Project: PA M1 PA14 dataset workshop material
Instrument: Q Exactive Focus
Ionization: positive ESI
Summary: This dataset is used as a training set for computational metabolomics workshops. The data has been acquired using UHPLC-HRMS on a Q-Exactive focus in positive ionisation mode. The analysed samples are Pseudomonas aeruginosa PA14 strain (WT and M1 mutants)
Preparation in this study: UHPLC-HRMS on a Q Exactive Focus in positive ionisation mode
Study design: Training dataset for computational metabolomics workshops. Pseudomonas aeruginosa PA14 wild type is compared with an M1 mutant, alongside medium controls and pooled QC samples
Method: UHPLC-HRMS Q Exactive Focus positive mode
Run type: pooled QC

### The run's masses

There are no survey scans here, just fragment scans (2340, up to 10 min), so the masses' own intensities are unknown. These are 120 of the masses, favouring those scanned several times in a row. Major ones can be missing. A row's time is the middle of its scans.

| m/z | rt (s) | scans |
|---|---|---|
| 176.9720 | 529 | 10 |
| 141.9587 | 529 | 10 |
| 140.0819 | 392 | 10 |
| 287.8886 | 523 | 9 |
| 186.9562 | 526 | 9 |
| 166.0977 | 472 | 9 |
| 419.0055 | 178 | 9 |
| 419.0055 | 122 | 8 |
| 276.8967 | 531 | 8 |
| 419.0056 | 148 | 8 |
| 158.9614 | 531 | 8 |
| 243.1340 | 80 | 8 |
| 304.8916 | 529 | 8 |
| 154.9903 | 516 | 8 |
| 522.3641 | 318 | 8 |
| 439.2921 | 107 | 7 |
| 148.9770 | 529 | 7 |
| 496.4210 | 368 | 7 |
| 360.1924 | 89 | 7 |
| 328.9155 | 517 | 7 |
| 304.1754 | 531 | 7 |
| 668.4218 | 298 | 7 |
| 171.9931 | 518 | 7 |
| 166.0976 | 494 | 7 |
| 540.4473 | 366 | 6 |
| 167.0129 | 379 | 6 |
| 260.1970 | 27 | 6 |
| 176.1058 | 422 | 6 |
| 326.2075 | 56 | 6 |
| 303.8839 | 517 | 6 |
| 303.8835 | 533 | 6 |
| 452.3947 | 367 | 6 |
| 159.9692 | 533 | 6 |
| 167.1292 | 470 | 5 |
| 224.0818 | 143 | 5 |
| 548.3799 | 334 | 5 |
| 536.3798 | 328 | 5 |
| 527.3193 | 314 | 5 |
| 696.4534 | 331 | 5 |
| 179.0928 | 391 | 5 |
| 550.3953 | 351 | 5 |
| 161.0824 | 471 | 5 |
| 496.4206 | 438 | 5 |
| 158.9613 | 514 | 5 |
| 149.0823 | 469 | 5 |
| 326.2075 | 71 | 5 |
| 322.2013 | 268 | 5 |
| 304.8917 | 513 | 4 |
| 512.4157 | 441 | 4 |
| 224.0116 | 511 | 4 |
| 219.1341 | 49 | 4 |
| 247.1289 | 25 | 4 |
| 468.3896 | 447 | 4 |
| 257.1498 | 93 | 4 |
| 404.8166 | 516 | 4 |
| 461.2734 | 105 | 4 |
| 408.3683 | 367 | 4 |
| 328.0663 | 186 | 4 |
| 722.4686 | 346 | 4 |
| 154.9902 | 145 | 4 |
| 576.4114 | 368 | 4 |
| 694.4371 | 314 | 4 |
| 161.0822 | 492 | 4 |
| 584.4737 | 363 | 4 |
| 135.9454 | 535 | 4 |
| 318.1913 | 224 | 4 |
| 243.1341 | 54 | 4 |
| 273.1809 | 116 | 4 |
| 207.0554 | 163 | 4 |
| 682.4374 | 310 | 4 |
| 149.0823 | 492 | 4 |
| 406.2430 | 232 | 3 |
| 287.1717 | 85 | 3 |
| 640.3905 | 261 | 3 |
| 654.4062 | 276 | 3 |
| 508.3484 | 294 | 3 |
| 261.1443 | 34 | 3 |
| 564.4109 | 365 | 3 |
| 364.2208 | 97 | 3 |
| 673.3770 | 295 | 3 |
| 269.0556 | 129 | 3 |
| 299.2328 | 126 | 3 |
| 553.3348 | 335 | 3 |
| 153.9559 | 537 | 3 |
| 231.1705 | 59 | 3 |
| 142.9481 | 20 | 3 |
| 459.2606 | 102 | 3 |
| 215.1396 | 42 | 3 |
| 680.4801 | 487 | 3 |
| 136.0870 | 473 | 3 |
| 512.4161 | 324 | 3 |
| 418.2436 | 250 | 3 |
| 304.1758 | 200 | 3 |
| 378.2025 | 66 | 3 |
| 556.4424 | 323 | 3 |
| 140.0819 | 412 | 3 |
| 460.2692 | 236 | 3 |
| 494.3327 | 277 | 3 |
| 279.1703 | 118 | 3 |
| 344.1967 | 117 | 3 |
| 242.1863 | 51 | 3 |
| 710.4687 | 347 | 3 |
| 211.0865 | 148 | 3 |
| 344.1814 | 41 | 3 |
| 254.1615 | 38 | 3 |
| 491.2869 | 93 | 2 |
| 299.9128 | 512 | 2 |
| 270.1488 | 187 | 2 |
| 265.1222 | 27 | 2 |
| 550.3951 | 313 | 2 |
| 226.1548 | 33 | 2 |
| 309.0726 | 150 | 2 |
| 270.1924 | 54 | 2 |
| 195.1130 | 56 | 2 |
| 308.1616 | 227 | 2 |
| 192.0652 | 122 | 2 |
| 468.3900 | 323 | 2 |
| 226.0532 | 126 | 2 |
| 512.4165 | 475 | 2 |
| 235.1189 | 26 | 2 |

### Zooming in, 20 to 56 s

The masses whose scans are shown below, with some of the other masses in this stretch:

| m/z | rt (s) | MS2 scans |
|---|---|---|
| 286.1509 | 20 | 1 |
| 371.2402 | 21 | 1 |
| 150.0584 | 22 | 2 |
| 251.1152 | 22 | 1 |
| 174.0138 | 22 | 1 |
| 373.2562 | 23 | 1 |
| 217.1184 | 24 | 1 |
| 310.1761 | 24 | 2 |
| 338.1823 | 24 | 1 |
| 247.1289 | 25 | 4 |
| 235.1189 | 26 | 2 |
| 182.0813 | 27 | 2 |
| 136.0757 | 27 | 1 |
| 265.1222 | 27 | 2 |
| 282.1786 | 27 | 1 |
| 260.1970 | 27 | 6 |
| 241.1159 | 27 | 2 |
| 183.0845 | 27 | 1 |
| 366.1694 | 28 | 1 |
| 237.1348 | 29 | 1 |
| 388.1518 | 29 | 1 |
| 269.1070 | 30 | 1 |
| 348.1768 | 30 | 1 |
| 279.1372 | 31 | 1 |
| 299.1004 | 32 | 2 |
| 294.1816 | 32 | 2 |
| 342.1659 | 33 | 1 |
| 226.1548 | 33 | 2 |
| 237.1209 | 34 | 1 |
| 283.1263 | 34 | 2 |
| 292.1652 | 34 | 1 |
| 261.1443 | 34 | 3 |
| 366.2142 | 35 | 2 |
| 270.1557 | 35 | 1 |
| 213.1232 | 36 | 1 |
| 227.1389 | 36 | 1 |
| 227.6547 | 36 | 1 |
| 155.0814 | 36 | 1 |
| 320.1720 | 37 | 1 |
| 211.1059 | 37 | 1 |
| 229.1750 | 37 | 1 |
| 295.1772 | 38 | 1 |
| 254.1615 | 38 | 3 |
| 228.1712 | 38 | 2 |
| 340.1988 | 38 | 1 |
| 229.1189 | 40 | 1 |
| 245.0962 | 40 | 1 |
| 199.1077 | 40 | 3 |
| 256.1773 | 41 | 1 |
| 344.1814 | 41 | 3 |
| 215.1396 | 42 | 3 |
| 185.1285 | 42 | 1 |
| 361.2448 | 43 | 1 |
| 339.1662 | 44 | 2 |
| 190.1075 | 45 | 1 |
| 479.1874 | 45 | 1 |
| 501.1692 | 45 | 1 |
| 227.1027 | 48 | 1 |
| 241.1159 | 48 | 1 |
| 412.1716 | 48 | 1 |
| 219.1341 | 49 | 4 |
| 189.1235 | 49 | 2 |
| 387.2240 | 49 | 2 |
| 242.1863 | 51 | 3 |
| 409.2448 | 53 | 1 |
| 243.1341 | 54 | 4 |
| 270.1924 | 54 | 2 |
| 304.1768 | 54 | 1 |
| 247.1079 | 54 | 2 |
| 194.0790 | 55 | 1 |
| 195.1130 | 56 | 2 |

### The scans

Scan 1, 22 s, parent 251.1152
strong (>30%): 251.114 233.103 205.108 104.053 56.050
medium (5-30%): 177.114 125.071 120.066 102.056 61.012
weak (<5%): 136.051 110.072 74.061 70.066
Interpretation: Fragments with one fitting formula: 125.071 C6H9N2O+, 120.066 C4H10NO3+, 102.056 C4H8NO2+.

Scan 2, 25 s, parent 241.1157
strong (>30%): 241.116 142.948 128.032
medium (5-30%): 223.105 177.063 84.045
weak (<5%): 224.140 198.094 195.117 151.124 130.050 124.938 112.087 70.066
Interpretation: Precursor loses H2O to 223.105. C9H18N2NaO4+; most likely C9H18N2O4 as [M+Na]+. No structure assigned. Class: Carboxylic acids and derivatives. This scan alone may not settle the call.

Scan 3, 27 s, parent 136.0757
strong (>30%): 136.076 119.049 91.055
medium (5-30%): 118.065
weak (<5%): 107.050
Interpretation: Composition C8H10NO+; not identified further. May be an in-source fragment.

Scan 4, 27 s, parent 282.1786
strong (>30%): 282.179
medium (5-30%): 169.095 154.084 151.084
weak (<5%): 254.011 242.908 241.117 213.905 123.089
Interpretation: C12H25N3NaO3+; most likely C12H25N3O3 as [M+Na]+. No structure assigned. Class: Carboxylic acids and derivatives.

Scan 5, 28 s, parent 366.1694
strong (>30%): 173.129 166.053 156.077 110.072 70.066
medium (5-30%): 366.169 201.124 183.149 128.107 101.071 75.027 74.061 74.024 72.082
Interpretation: C14H28N3O6S+; most likely C14H27N3O6S as [M+H]+. No structure assigned. Class: Polypeptides.
Possible structures for C14H27N3O6S [M+H]+ (probability): CC(C)C(NC(=O)C(N)C(C)O)C(=O)NC(CCS(C)=O)C(=O)O (in silico), p=18%; none of these, p=82%

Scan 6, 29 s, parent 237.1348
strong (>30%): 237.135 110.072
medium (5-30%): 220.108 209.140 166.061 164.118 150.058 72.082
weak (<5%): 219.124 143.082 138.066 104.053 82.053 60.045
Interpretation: Composition C11H17N4O2+; not identified further. Class: Carboxylic acids and derivatives.

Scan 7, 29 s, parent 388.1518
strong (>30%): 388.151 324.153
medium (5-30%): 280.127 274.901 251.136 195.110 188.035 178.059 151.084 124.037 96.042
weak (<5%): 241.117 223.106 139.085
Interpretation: Elutes with scan 5, and the two masses fit one molecule, C14H27N3O6S, as [M+H]+ there and [M+Na]+ here. The ion is then C14H27N3NaO6S+.
Possible structures for C14H27N3O6S [M+Na]+ (probability): CC(C)C(NC(=O)C(N)C(C)O)C(=O)NC(CCS(C)=O)C(=O)O (in silico), p=13%; CC(C)C(N)C(=O)NC(C(=O)NC(CCS(C)=O)C(=O)O)C(C)O (in silico), p=7%; none of these, p=80%

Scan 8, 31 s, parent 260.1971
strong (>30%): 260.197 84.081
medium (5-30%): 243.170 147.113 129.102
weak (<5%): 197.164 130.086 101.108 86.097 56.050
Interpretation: Comes out with scan 4, and the two masses fit one molecule, C12H25N3O3, as [M+Na]+ there and [M+H]+ here. Level 2: H-Lys-Leu-OH | C12H25N3O3 | [M+H]+ | CC(C)CC(NC(=O)C(N)CCCCN)C(=O)O Stereochemistry is not determined. Belongs to Organic acids and derivatives / Carboxylic acids and derivatives.

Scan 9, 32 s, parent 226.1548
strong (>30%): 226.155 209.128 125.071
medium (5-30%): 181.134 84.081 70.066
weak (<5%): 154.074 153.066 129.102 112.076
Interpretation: C11H20N3O2+; most likely C11H19N3O2 as [M+H]+. No structure assigned. Class: Carboxylic acids and derivatives.

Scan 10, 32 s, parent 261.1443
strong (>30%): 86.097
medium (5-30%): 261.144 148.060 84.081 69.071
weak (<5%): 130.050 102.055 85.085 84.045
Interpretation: [M+H]+ of Leu-Glu (C11H20N2O5); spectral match. C(CC(=O)O)C(NC(=O)C(N)CC(C)C)C(=O)O Alternative with the same formula: Isoleucylglutamate (CCC(C)C(N)C(=O)NC(CCC(=O)O)C(=O)O). (Carboxylic acids and derivatives)

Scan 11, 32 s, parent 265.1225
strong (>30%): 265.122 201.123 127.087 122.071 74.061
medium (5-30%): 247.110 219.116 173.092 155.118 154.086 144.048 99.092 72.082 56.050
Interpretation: Composition C10H21N2O4S+; not identified further. Class: Carboxylic acids and derivatives.

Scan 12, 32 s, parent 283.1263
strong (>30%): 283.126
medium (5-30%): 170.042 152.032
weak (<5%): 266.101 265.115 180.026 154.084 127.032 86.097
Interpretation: Appears at about the same time as scan 10, and together they fit one molecule, C11H20N2O5, as [M+H]+ there and [M+Na]+ here. So this ion is probably C11H20N2NaO5+.
Possible structures for C11H20N2O5 [M+Na]+ (probability): gamma-Glutamylleucine, CC(C)CC(NC(=O)CCC(N)C(=O)O)C(=O)O, p=13%; gamma-Glu-Ile, CCC(C)C(NC(=O)CCC(N)C(=O)O)C(=O)O, p=5%; Leu-Glu, CC(C)CC(N)C(=O)NC(CCC(=O)O)C(=O)O, p=4%; Glu-Leu, CC(C)CC(NC(=O)C(N)CCC(=O)O)C(=O)O, p=3%; none of these, p=75%

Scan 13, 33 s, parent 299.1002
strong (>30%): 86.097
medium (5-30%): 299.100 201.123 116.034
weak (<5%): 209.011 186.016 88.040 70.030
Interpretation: Comes out with scan 10, and the two masses fit one molecule, C11H20N2O5, as [M+H]+ there and [M+K]+ here. From this scan alone: C9H20N2O7P+; most likely C9H19N2O7P as [M+H]+. No structure assigned. Class: Carboxylic acids and derivatives.
Possible structures for C9H19N2O7P [M+H]+ (probability): CCC(C)C(N)C(=O)NC(COP(=O)(O)O)C(=O)O (in silico), p=19%; CC(C)CC(N)C(=O)NC(COP(=O)(O)O)C(=O)O (in silico), p=4%; none of these, p=77%

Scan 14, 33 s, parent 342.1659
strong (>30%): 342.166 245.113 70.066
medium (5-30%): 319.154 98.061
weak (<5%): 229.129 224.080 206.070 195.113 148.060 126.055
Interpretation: C15H24N3O6+; most likely C15H23N3O6 as [M+H]+. No structure assigned.
Possible structures for C15H23N3O6 [M+H]+ (probability): Pro-Pro-Glu, O=C(O)CCC(NC(=O)C1CCCN1C(=O)C1CCCN1)C(=O)O, p=46%; none of these, p=54%

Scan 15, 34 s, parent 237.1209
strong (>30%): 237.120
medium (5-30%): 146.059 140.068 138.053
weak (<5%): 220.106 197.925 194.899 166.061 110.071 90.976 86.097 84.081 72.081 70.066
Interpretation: C10H18N2NaO3+; most likely C10H18N2O3 as [M+Na]+. No structure assigned. Class: Carboxylic acids and derivatives.
Possible structures for C10H18N2O3 [M+Na]+ (probability): H-Pro-Val-OH, CC(C)C(NC(=O)C1CCCN1)C(=O)O, p=10%; Valylproline, CC(C)C(N)C(=O)N1CCCC1C(=O)O, p=9%; none of these, p=81%

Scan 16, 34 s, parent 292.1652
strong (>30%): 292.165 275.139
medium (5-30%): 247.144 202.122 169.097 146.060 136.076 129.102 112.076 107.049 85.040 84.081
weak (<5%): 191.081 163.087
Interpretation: Composition C15H22N3O3+; not identified further. Class: Carboxylic acids and derivatives.

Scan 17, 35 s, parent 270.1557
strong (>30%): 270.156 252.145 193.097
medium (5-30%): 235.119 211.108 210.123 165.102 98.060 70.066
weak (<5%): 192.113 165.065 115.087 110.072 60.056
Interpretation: C11H20N5O3+; most likely C11H19N5O3 as [M+H]+. No structure assigned.
Possible structures for C11H19N5O3 [M+H]+ (probability): N=C(N)NCCCC1NC(=O)C2(O)CCCN2C1=O (in silico), p=16%; N=C(N)NCCCC1(O)NC(=O)C2CCCN2C1=O (in silico), p=3%; none of these, p=81%

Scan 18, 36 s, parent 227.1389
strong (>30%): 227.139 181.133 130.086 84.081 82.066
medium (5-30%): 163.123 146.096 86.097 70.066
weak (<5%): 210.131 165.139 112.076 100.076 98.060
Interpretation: C11H19N2O3+; most likely C11H18N2O3 as [M+H]+. No structure assigned. Class: Carboxylic acids and derivatives.
Possible structures for C11H18N2O3 [M+H]+ (probability): 2-amino-6-(pent-4-ynoylamino)hexanoic acid, C#CCCC(=O)NCCCCC(N)C(=O)O, p=16%; 6-amino-2-(furan-2-ylmethylamino)hexanoic acid, NCCCCC(NCc1ccco1)C(=O)O, p=14%; 2-amino-6-(furan-2-ylmethylamino)hexanoic acid, NC(CCCCNCc1ccco1)C(=O)O, p=8%; N6-(1-Methylcycloprop-2-enecarboxamido)lysine (CpK), CC1(C(=O)NCCCCC(N)C(=O)O)C=C1, p=6%; none of these, p=56%

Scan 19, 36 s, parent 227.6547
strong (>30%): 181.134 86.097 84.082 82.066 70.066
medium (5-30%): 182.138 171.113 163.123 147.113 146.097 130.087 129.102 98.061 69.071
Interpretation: No annotation.

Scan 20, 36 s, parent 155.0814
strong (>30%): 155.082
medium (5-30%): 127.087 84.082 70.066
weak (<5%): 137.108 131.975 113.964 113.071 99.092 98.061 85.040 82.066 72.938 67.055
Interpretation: Composition C7H11N2O2+; not identified further. Class: Carboxylic acids and derivatives. May be an in-source fragment.

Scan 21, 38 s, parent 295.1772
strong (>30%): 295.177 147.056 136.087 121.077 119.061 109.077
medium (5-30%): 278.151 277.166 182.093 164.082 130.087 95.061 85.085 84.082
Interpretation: C14H23N4O3+; most likely C14H22N4O3 as [M+H]+. No structure assigned. Class: Carboxylic acids and derivatives.

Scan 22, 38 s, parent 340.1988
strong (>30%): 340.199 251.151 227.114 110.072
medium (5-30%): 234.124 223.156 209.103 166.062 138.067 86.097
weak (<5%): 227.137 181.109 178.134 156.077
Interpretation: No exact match. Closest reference: Histidinyl-Isoleucine, CCC(C)C(NC(=O)C(N)Cc1cnc[nH]1)C(=O)O ([M+H]+ 269.1608), shifted by +71.0371 (+C3H5NO). (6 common, 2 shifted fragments) So [M+H]+ of C15H25N5O4. The formula is firmer than the structure.

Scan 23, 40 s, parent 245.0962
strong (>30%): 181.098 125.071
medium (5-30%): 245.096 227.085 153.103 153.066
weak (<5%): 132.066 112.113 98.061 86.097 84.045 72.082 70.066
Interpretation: Tentatively Cyclo(L-Pro-OMet), C[S+]([O-])CCC1NC(=O)C2CCCN2C1=O or a related isomer (C10H16N2O3S, [M+H]+). Class: Carboxylic acids and derivatives.

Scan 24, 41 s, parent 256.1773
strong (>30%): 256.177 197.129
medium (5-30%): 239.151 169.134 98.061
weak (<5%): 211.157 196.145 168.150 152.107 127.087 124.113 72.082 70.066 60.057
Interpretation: C11H22N5O2+; most likely C11H21N5O2 as [M+H]+. No structure assigned. Class: Carboxylic acids and derivatives.
Possible structures for C11H21N5O2 [M+H]+ (probability): CC(C)C1NC(=O)C(CCCNC(=N)N)NC1=O (in silico), p=18%; none of these, p=82%

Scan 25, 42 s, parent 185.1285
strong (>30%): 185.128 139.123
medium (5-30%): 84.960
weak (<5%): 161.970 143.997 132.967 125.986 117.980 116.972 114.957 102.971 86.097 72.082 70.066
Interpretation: C9H17N2O2+; most likely C9H16N2O2 as [M+H]+. No structure assigned.

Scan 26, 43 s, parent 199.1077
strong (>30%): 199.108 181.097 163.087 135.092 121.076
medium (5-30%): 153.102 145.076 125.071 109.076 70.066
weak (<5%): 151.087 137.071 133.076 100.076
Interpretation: C9H15N2O3+; most likely C9H14N2O3 as [M+H]+. No structure assigned. Class: Diazines.
Possible structures for C9H14N2O3 [M+H]+ (probability): 2-Methyl-3-(2',3',4'-trihydroxybutyl)pyrazine, Cc1nccnc1CC(O)C(O)CO, p=26%; 4-(6-methylpyrazin-2-yl)butane-1,2,3-triol, Cc1cncc(CC(O)C(O)CO)n1, p=22%; none of these, p=52%

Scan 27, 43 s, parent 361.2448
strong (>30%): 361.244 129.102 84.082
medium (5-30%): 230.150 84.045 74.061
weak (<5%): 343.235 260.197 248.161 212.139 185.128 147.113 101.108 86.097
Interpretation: C16H33N4O5+; most likely C16H32N4O5 as [M+H]+. No structure assigned. Class: Polypeptides.
Possible structures for C16H32N4O5 [M+H]+ (probability): Thr-Lys-Leu, CC(C)CC(NC(=O)C(CCCCN)NC(=O)C(N)C(C)O)C(=O)O, p=27%; Thr-Lys-Ile, CCC(C)C(NC(=O)C(CCCCN)NC(=O)C(N)C(C)O)C(=O)O, p=5%; none of these, p=68%

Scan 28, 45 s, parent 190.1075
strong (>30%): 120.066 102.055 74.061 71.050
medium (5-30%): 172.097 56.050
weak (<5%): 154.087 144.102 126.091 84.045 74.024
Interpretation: Composition C8H16NO4+; not identified further. Class: Carboxylic acids and derivatives.

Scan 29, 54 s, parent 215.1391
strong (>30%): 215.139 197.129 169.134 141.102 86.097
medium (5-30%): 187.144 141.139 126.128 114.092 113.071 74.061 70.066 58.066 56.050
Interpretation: C10H19N2O3+; most likely C10H18N2O3 as [M+H]+. No structure assigned.
Possible structures for C10H18N2O3 [M+H]+ (probability): CC(C)CC1NC(=O)C(C(C)O)NC1=O, p=23%; 3-butan-2-yl-6-(1-hydroxyethyl)piperazine-2,5-dione, CCC(C)C1NC(=O)C(C(C)O)NC1=O (in silico), p=10%; CC(C)CC1NC(C(C)C(=O)O)NC1=O, p=3%; none of these, p=64%

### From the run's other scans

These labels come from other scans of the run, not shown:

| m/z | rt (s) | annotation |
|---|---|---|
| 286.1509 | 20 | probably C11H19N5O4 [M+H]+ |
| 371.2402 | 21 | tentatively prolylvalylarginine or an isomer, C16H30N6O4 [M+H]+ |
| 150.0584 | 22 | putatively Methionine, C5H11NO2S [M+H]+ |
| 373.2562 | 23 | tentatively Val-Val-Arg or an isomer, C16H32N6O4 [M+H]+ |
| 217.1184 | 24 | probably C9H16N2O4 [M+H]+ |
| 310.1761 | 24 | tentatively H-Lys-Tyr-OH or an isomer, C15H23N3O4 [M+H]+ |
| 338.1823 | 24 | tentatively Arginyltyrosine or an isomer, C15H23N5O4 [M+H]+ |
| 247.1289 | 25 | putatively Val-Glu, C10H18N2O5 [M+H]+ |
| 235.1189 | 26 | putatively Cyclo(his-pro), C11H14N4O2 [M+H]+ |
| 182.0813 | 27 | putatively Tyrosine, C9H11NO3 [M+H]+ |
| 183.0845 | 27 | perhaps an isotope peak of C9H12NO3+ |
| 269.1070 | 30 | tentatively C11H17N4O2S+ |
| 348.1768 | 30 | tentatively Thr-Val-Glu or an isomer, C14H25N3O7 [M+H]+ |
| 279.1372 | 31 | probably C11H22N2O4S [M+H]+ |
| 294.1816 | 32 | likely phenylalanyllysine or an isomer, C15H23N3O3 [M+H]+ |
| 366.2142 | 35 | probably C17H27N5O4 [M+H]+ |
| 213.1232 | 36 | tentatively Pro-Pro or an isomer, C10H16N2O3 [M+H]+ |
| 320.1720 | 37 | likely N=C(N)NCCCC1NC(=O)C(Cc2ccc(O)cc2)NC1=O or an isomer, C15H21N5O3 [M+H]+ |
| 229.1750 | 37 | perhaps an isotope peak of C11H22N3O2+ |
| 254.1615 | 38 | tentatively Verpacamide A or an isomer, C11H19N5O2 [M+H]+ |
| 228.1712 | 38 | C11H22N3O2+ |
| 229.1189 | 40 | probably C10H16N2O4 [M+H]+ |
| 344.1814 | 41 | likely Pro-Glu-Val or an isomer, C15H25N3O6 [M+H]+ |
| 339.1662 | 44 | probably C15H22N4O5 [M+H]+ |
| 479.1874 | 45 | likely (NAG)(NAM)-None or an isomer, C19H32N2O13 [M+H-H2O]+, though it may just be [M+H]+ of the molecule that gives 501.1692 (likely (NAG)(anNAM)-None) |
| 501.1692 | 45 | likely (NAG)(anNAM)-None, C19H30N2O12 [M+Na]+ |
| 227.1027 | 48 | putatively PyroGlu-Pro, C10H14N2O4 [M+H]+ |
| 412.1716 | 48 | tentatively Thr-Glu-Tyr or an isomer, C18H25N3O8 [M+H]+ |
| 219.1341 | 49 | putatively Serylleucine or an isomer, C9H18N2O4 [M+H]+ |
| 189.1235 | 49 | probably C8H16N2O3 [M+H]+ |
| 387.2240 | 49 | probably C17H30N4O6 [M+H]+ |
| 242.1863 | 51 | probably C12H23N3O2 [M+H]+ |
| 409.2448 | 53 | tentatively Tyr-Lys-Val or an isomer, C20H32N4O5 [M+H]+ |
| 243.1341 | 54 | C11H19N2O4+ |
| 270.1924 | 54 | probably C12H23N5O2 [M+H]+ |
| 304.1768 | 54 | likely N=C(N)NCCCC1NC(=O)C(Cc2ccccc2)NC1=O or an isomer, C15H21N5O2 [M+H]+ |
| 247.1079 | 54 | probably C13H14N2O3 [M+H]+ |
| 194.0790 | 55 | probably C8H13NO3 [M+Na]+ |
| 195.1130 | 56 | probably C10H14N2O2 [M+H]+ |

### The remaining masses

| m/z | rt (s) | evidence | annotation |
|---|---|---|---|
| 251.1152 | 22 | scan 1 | no label |
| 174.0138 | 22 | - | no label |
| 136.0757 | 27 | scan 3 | C8H10NO+ |
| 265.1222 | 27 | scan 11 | C10H21N2O4S+ |
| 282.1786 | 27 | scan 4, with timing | probably [M+Na]+ of the molecule that gives 260.1970 (putatively H-Lys-Leu-OH or an isomer) |
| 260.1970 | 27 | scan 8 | putatively H-Lys-Leu-OH or an isomer, C12H25N3O3 [M+H]+ |
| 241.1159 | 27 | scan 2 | probably C9H18N2O4 [M+Na]+ |
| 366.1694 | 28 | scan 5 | probably C14H27N3O6S [M+H]+ |
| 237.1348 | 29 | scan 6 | C11H17N4O2+ |
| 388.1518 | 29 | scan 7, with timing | probably [M+Na]+ of the molecule that gives 366.1694 (C14H27N3O6S) |
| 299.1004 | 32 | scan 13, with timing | probably C9H19N2O7P [M+H]+, though it may just be [M+K]+ of the molecule that gives 261.1443 (putatively Leu-Glu or an isomer) |
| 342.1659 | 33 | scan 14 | probably C15H23N3O6 [M+H]+ |
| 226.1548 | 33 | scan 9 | probably C11H19N3O2 [M+H]+ |
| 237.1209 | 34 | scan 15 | probably C10H18N2O3 [M+Na]+ |
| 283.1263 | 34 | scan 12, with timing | probably [M+Na]+ of the molecule that gives 261.1443 (putatively Leu-Glu or an isomer) |
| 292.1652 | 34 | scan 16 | C15H22N3O3+ |
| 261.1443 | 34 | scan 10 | putatively Leu-Glu or an isomer, C11H20N2O5 [M+H]+ |
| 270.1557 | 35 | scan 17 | probably C11H19N5O3 [M+H]+ |
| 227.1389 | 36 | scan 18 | probably C11H18N2O3 [M+H]+ |
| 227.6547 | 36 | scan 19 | no label |
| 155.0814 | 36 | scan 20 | C7H11N2O2+ |
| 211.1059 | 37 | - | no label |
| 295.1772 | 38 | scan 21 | probably C14H22N4O3 [M+H]+ |
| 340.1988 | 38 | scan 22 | probably C15H25N5O4 [M+H]+ |
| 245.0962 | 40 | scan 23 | tentatively Cyclo(L-Pro-OMet) or an isomer, C10H16N2O3S [M+H]+ |
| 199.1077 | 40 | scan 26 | probably C9H14N2O3 [M+H]+ |
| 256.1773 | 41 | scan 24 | probably C11H21N5O2 [M+H]+ |
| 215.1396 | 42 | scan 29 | probably C10H18N2O3 [M+H]+ |
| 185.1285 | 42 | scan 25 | probably C9H16N2O2 [M+H]+ |
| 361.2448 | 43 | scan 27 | probably C16H32N4O5 [M+H]+ |
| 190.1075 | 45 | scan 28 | C8H16NO4+ |
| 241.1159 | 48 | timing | probably [M+Na]+ of the molecule that gives 219.1341 (putatively Serylleucine or an isomer) |

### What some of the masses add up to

- At 27 s, 2 masses probably come from one molecule, putatively H-Lys-Leu-OH or an isomer (C12H25N3O3): 260.1970 [M+H]+ and 282.1786 [M+Na]+.
- At 28 s, 2 masses probably come from one molecule, C14H27N3O6S: 366.1694 [M+H]+ and 388.1518 [M+Na]+.
- At 34 s, 2 masses probably come from one molecule, putatively Leu-Glu or an isomer (C11H20N2O5): 261.1443 [M+H]+ and 283.1263 [M+Na]+.
- At 49 s, 2 masses probably come from one molecule, putatively Serylleucine or an isomer (C9H18N2O4): 219.1341 [M+H]+ and 241.1159 [M+Na]+.